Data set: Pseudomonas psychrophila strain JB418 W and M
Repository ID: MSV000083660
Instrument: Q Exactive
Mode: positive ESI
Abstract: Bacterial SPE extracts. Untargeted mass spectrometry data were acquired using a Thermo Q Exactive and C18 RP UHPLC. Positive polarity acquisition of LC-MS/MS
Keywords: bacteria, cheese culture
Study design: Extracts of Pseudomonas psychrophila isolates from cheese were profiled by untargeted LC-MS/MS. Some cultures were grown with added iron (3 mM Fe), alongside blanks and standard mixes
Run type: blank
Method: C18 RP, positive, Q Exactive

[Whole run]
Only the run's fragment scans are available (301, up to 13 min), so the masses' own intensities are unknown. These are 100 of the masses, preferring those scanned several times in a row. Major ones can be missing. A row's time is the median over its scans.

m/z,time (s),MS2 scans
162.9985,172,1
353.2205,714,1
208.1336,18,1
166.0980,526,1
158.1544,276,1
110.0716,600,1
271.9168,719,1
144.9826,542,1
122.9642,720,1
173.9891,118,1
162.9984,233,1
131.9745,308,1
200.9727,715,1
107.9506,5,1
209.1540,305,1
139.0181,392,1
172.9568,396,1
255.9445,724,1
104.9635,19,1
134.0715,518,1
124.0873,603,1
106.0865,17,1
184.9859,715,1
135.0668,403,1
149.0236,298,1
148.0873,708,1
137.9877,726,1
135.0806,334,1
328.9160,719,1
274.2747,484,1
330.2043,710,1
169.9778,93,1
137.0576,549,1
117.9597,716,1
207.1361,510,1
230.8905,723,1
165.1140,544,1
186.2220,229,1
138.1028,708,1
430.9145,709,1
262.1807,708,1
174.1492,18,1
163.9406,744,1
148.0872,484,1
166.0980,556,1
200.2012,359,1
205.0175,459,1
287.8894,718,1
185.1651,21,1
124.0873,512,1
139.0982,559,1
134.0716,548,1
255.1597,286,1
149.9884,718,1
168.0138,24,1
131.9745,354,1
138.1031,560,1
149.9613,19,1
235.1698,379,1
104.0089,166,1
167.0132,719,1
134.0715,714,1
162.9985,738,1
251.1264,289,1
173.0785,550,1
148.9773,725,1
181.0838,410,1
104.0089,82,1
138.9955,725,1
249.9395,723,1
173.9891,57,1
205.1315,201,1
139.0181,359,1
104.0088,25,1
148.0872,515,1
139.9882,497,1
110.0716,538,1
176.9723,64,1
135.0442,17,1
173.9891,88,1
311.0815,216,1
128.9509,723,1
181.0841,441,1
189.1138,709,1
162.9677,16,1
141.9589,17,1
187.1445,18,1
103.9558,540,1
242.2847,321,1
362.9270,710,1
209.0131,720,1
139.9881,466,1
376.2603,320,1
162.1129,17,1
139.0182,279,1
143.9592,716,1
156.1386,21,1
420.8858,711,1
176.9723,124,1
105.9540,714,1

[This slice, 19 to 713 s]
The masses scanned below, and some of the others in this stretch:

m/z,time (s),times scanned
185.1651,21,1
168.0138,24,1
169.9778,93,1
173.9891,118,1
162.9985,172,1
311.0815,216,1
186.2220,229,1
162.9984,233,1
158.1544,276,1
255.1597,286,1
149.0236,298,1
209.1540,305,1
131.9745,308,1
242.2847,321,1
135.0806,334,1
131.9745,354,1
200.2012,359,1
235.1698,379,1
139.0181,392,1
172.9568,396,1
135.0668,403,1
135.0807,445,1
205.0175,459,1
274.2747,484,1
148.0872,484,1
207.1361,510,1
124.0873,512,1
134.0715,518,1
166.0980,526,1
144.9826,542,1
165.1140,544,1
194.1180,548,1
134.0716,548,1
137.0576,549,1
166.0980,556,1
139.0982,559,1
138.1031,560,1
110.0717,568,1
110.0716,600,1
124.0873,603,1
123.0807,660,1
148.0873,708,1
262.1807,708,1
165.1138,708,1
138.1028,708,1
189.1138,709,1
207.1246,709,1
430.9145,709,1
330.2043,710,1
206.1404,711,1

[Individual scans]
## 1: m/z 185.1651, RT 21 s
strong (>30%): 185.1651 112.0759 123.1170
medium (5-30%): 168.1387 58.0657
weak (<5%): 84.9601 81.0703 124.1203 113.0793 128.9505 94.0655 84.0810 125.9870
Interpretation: Composition C10H21N2O+; not identified further.
Peak assignments:
185.1651: C10H21N2O+ (precursor)
168.1387: C10H18NO+ loss of NH3
123.1170: C9H15+ loss of CH6N2O
112.0759: C6H10NO+ loss of C4H11N
81.0703: C6H9+
58.0657: C3H8N+

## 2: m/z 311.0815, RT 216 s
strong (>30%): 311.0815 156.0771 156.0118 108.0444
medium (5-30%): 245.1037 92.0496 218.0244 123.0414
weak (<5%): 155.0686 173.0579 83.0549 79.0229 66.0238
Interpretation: Level 2: Sulfadimethoxine | C12H14N4O4S | [M+H]+ | COc1cc(NS(=O)(=O)c2ccc(N)cc2)nc(OC)n1.
Peak assignments:
311.0815: C12H15N4O4S+ (precursor)
245.1037: C12H13N4O2+ loss of H2O2S
156.0771: C6H10N3O2+
156.0118: C6H6NO2S+
108.0444: C6H6NO+
92.0496: C6H6N+

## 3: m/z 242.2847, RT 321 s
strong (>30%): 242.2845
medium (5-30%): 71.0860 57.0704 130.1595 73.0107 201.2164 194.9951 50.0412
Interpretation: Composition C16H36N+; not identified further. Class: Organonitrogen compounds.
Peak assignments:
242.2845: C16H36N+ (precursor)
130.1595: C8H20N+
71.0860: C5H11+
57.0704: C4H9+

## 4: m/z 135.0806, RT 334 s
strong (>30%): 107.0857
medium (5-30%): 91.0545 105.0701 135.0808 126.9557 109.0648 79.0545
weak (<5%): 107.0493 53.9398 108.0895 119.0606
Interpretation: Composition C9H11O+; not identified further. Class: Benzene and substituted derivatives.
Peak assignments:
135.0808: C9H11O+ (precursor)
109.0648: C7H9O+ loss of C2H2
107.0857: C8H11+ loss of CO
107.0493: C7H7O+ loss of C2H4
105.0701: C8H9+ loss of CH2O
91.0545: C7H7+ loss of C2H4O
79.0545: C6H7+ loss of C3H4O

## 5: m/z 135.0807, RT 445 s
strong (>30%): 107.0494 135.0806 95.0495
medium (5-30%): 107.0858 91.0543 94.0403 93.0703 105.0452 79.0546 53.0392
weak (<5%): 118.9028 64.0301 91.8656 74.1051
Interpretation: Composition C9H11O+; not identified further. Class: Phenol ethers.
Peak assignments:
135.0806: C9H11O+ (precursor)
107.0858: C8H11+ loss of CO
107.0494: C7H7O+ loss of C2H4
95.0495: C6H7O+ loss of C3H4
93.0703: C7H9+ loss of C2H2O
91.0543: C7H7+ loss of C2H4O
79.0546: C6H7+ loss of C3H4O
53.0392: C4H5+ loss of C5H6O

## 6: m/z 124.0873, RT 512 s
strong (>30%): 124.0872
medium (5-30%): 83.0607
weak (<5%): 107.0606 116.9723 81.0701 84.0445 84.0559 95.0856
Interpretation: Composition C6H10N3+; not identified further. Class: Diazines.
Peak assignments:
124.0872: C6H10N3+ (precursor)
107.0606: C6H7N2+ loss of NH3
84.0559: C3H6N3+ loss of C3H4
83.0607: C4H7N2+ loss of C2H3N

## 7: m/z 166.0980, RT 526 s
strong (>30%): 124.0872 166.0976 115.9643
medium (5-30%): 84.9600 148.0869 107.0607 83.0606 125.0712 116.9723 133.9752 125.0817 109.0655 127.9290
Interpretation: Ion C8H12N3O+, likely [M+H]+ of C8H11N3O; structure open.
Peak assignments:
166.0976: C8H12N3O+ (precursor)
148.0869: C8H10N3+ loss of H2O
125.0712: C6H9N2O+ loss of C2H3N
124.0872: C6H10N3+ loss of C2H2O
109.0655: C7H9O+ loss of CH3N3
107.0607: C6H7N2+ loss of C2H5NO
83.0606: C4H7N2+ loss of C4H5NO

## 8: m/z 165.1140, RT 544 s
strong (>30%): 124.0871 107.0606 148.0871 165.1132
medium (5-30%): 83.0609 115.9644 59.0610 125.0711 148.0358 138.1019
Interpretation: Composition C8H13N4+; not identified further.
Peak assignments:
165.1132: C8H13N4+ (precursor)
148.0871: C8H10N3+ loss of NH3
138.1019: C7H12N3+ loss of HCN
124.0871: C6H10N3+ loss of C2H3N
107.0606: C6H7N2+ loss of C2H6N2
83.0609: C4H7N2+ loss of C4H6N2
59.0610: C2H7N2+

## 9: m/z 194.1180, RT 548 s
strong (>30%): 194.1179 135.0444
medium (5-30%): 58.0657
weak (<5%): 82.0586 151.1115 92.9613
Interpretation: Ion C11H16NO2+, likely [M+H]+ of C11H15NO2; structure open.
Peak assignments:
194.1179: C11H16NO2+ (precursor)
151.1115: C10H15O+ loss of HNCO
135.0444: C8H7O2+ loss of C3H9N
58.0657: C3H8N+
Candidates for C11H15NO2 [M+H]+, with the chance of each:
0.12 1,3-Benzodioxolylbutanamine, CCC(N)Cc1ccc2c(c1)OCO2
0.07 CNC(C)Cc1cccc(C(=O)O)c1 (in silico)
0.05 3-[[ethyl(methyl)amino]methyl]benzoic acid, CCN(C)Cc1cccc(C(=O)O)c1
0.76 something else

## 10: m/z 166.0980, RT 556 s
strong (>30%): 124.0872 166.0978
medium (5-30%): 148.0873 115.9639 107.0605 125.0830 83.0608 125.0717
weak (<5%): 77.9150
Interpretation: Ion C8H12N3O+, likely [M+H]+ of C8H11N3O; structure open.
Peak assignments:
166.0978: C8H12N3O+ (precursor)
148.0873: C8H10N3+ loss of H2O
125.0717: C6H9N2O+ loss of C2H3N
124.0872: C6H10N3+ loss of C2H2O
107.0605: C6H7N2+ loss of C2H5NO
83.0608: C4H7N2+ loss of C4H5NO

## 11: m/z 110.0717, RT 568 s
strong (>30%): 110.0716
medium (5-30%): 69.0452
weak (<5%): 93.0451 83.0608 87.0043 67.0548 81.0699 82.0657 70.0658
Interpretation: Composition C5H8N3+; not identified further.
Peak assignments:
110.0716: C5H8N3+ (precursor)
93.0451: C5H5N2+ loss of NH3
83.0608: C4H7N2+ loss of HCN
70.0658: C4H8N+ loss of CN2
69.0452: C3H5N2+ loss of C2H3N

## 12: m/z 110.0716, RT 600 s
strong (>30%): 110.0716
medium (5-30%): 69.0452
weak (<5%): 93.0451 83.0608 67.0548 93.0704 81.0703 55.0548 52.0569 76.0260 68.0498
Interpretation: Composition C5H8N3+; not identified further.
Peak assignments:
110.0716: C5H8N3+ (precursor)
93.0451: C5H5N2+ loss of NH3
83.0608: C4H7N2+ loss of HCN
69.0452: C3H5N2+ loss of C2H3N
68.0498: C4H6N+ loss of CH2N2
55.0548: C4H7+ loss of CHN3

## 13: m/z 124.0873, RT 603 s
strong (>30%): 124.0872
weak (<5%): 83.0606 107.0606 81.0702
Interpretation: Composition C6H10N3+; not identified further.
Peak assignments:
124.0872: C6H10N3+ (precursor)
107.0606: C6H7N2+ loss of NH3
83.0606: C4H7N2+ loss of C2H3N

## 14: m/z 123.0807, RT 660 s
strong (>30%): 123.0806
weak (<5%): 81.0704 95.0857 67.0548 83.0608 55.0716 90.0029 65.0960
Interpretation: Ion C8H11O+, likely [M+H]+ of C8H10O; structure open.
Peak assignments:
123.0806: C8H11O+ (precursor)
95.0857: C7H11+ loss of CO
81.0704: C6H9+ loss of C2H2O
67.0548: C5H7+ loss of C3H4O
Candidates for C8H10O [M+H]+, with the chance of each:
0.17 2-Phenylethanol, OCCc1ccccc1
0.06 4-Ethylphenol, CCc1ccc(O)cc1
0.05 2,6-Xylenol, Cc1cccc(C)c1O
0.04 2-Methylbenzyl alcohol, Cc1ccccc1CO
0.03 3,4-Xylenol, Cc1ccc(O)cc1C
0.65 something else

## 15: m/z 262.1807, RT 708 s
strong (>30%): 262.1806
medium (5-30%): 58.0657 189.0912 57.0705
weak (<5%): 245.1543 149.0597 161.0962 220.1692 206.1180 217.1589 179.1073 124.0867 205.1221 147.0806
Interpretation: Composition C16H24NO2+; not identified further.
Peak assignments:
262.1806: C16H24NO2+ (precursor)
245.1543: C16H21O2+ loss of NH3
220.1692: C14H22NO+ loss of C2H2O
217.1589: C15H21O+ loss of CH3NO
206.1180: C12H16NO2+ loss of C4H8
189.0912: C12H13O2+ loss of C4H11N
161.0962: C11H13O+
149.0597: C9H9O2+
58.0657: C3H8N+
57.0705: C4H9+

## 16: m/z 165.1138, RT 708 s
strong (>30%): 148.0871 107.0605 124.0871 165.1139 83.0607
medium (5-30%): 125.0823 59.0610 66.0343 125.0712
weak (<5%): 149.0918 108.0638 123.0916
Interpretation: Composition C8H13N4+; not identified further.
Peak assignments:
165.1139: C8H13N4+ (precursor)
148.0871: C8H10N3+ loss of NH3
125.0823: C5H9N4+ loss of C3H4
124.0871: C6H10N3+ loss of C2H3N
107.0605: C6H7N2+ loss of C2H6N2
83.0607: C4H7N2+ loss of C4H6N2
66.0343: C4H4N+ loss of C4H9N3
59.0610: C2H7N2+

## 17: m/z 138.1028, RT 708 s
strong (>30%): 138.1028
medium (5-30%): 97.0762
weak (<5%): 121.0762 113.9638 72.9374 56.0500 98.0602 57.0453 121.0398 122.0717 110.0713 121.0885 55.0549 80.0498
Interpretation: Composition C7H12N3+; not identified further.
Peak assignments:
138.1028: C7H12N3+ (precursor)
122.0717: C6H8N3+ loss of CH4
121.0762: C7H9N2+ loss of NH3
110.0713: C5H8N3+ loss of C2H4
97.0762: C5H9N2+ loss of C2H3N
80.0498: C5H6N+ loss of C2H6N2
57.0453: C2H5N2+ loss of C5H7N
56.0500: C3H6N+ loss of C4H6N2
55.0549: C4H7+ loss of C3H5N3

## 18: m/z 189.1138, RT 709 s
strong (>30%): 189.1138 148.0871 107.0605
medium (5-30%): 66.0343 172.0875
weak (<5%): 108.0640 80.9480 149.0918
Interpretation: Composition C10H13N4+; not identified further.
Peak assignments:
189.1138: C10H13N4+ (precursor)
172.0875: C10H10N3+ loss of NH3
148.0871: C8H10N3+ loss of C2H3N
107.0605: C6H7N2+ loss of C4H6N2
66.0343: C4H4N+

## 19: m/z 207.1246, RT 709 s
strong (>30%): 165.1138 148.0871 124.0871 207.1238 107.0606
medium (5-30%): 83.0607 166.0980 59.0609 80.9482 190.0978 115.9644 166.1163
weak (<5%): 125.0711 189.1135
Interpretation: Composition C10H15N4O+; not identified further.
Peak assignments:
207.1238: C10H15N4O+ (precursor)
190.0978: C10H12N3O+ loss of NH3
189.1135: C10H13N4+ loss of H2O
166.0980: C8H12N3O+ loss of C2H3N
165.1138: C8H13N4+ loss of C2H2O
148.0871: C8H10N3+ loss of C2H5NO
125.0711: C6H9N2O+ loss of C4H6N2
124.0871: C6H10N3+ loss of C4H5NO
107.0606: C6H7N2+
83.0607: C4H7N2+
59.0609: C2H7N2+

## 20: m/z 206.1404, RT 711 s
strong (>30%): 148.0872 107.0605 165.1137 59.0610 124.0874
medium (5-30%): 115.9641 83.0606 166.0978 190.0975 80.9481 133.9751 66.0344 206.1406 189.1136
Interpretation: Composition C10H16N5+; not identified further.
Peak assignments:
206.1406: C10H16N5+ (precursor)
189.1136: C10H13N4+ loss of NH3
165.1137: C8H13N4+ loss of C2H3N
148.0872: C8H10N3+ loss of C2H6N2
124.0874: C6H10N3+ loss of C4H6N2
107.0605: C6H7N2+ loss of C4H9N3
83.0606: C4H7N2+
66.0344: C4H4N+
59.0610: C2H7N2+

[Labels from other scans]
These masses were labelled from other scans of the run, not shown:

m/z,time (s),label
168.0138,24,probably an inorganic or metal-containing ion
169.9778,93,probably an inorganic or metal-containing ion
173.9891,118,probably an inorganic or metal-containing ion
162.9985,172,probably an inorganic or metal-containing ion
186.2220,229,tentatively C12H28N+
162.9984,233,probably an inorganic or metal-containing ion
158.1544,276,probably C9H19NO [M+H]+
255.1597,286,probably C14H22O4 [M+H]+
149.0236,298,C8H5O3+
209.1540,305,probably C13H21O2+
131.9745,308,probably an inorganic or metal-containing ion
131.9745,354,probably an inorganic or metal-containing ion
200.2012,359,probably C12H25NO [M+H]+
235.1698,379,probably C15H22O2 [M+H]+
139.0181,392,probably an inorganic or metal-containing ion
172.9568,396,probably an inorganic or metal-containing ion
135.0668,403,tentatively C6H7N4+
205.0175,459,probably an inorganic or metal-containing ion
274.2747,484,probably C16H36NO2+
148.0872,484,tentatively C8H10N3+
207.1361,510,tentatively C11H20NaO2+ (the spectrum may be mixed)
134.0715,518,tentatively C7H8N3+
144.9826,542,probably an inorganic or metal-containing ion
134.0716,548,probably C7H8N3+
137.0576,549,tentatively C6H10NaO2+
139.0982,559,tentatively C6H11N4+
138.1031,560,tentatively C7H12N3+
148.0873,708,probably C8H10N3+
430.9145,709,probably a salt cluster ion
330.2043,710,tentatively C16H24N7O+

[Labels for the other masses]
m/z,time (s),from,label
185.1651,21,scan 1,C10H21N2O+
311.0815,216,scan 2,"putatively Sulfadimethoxine, C12H14N4O4S [M+H]+, often an added standard"
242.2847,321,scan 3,C16H36N+
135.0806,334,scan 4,C9H11O+
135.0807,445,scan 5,C9H11O+
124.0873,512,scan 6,C6H10N3+
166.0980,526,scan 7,probably C8H11N3O [M+H]+
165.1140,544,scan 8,C8H13N4+
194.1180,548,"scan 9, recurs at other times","probably C11H15NO2 [M+H]+ (perhaps background, or a peak's tail)"
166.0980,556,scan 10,probably C8H11N3O [M+H]+
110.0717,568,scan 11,C5H8N3+
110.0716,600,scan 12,C5H8N3+
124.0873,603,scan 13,C6H10N3+
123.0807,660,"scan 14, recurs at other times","probably C8H10O [M+H]+ (perhaps background, or a peak's tail)"
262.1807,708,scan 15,C16H24NO2+
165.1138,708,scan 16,C8H13N4+
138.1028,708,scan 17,C7H12N3+
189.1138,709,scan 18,C10H13N4+
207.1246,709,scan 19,C10H15N4O+
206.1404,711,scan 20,C10H16N5+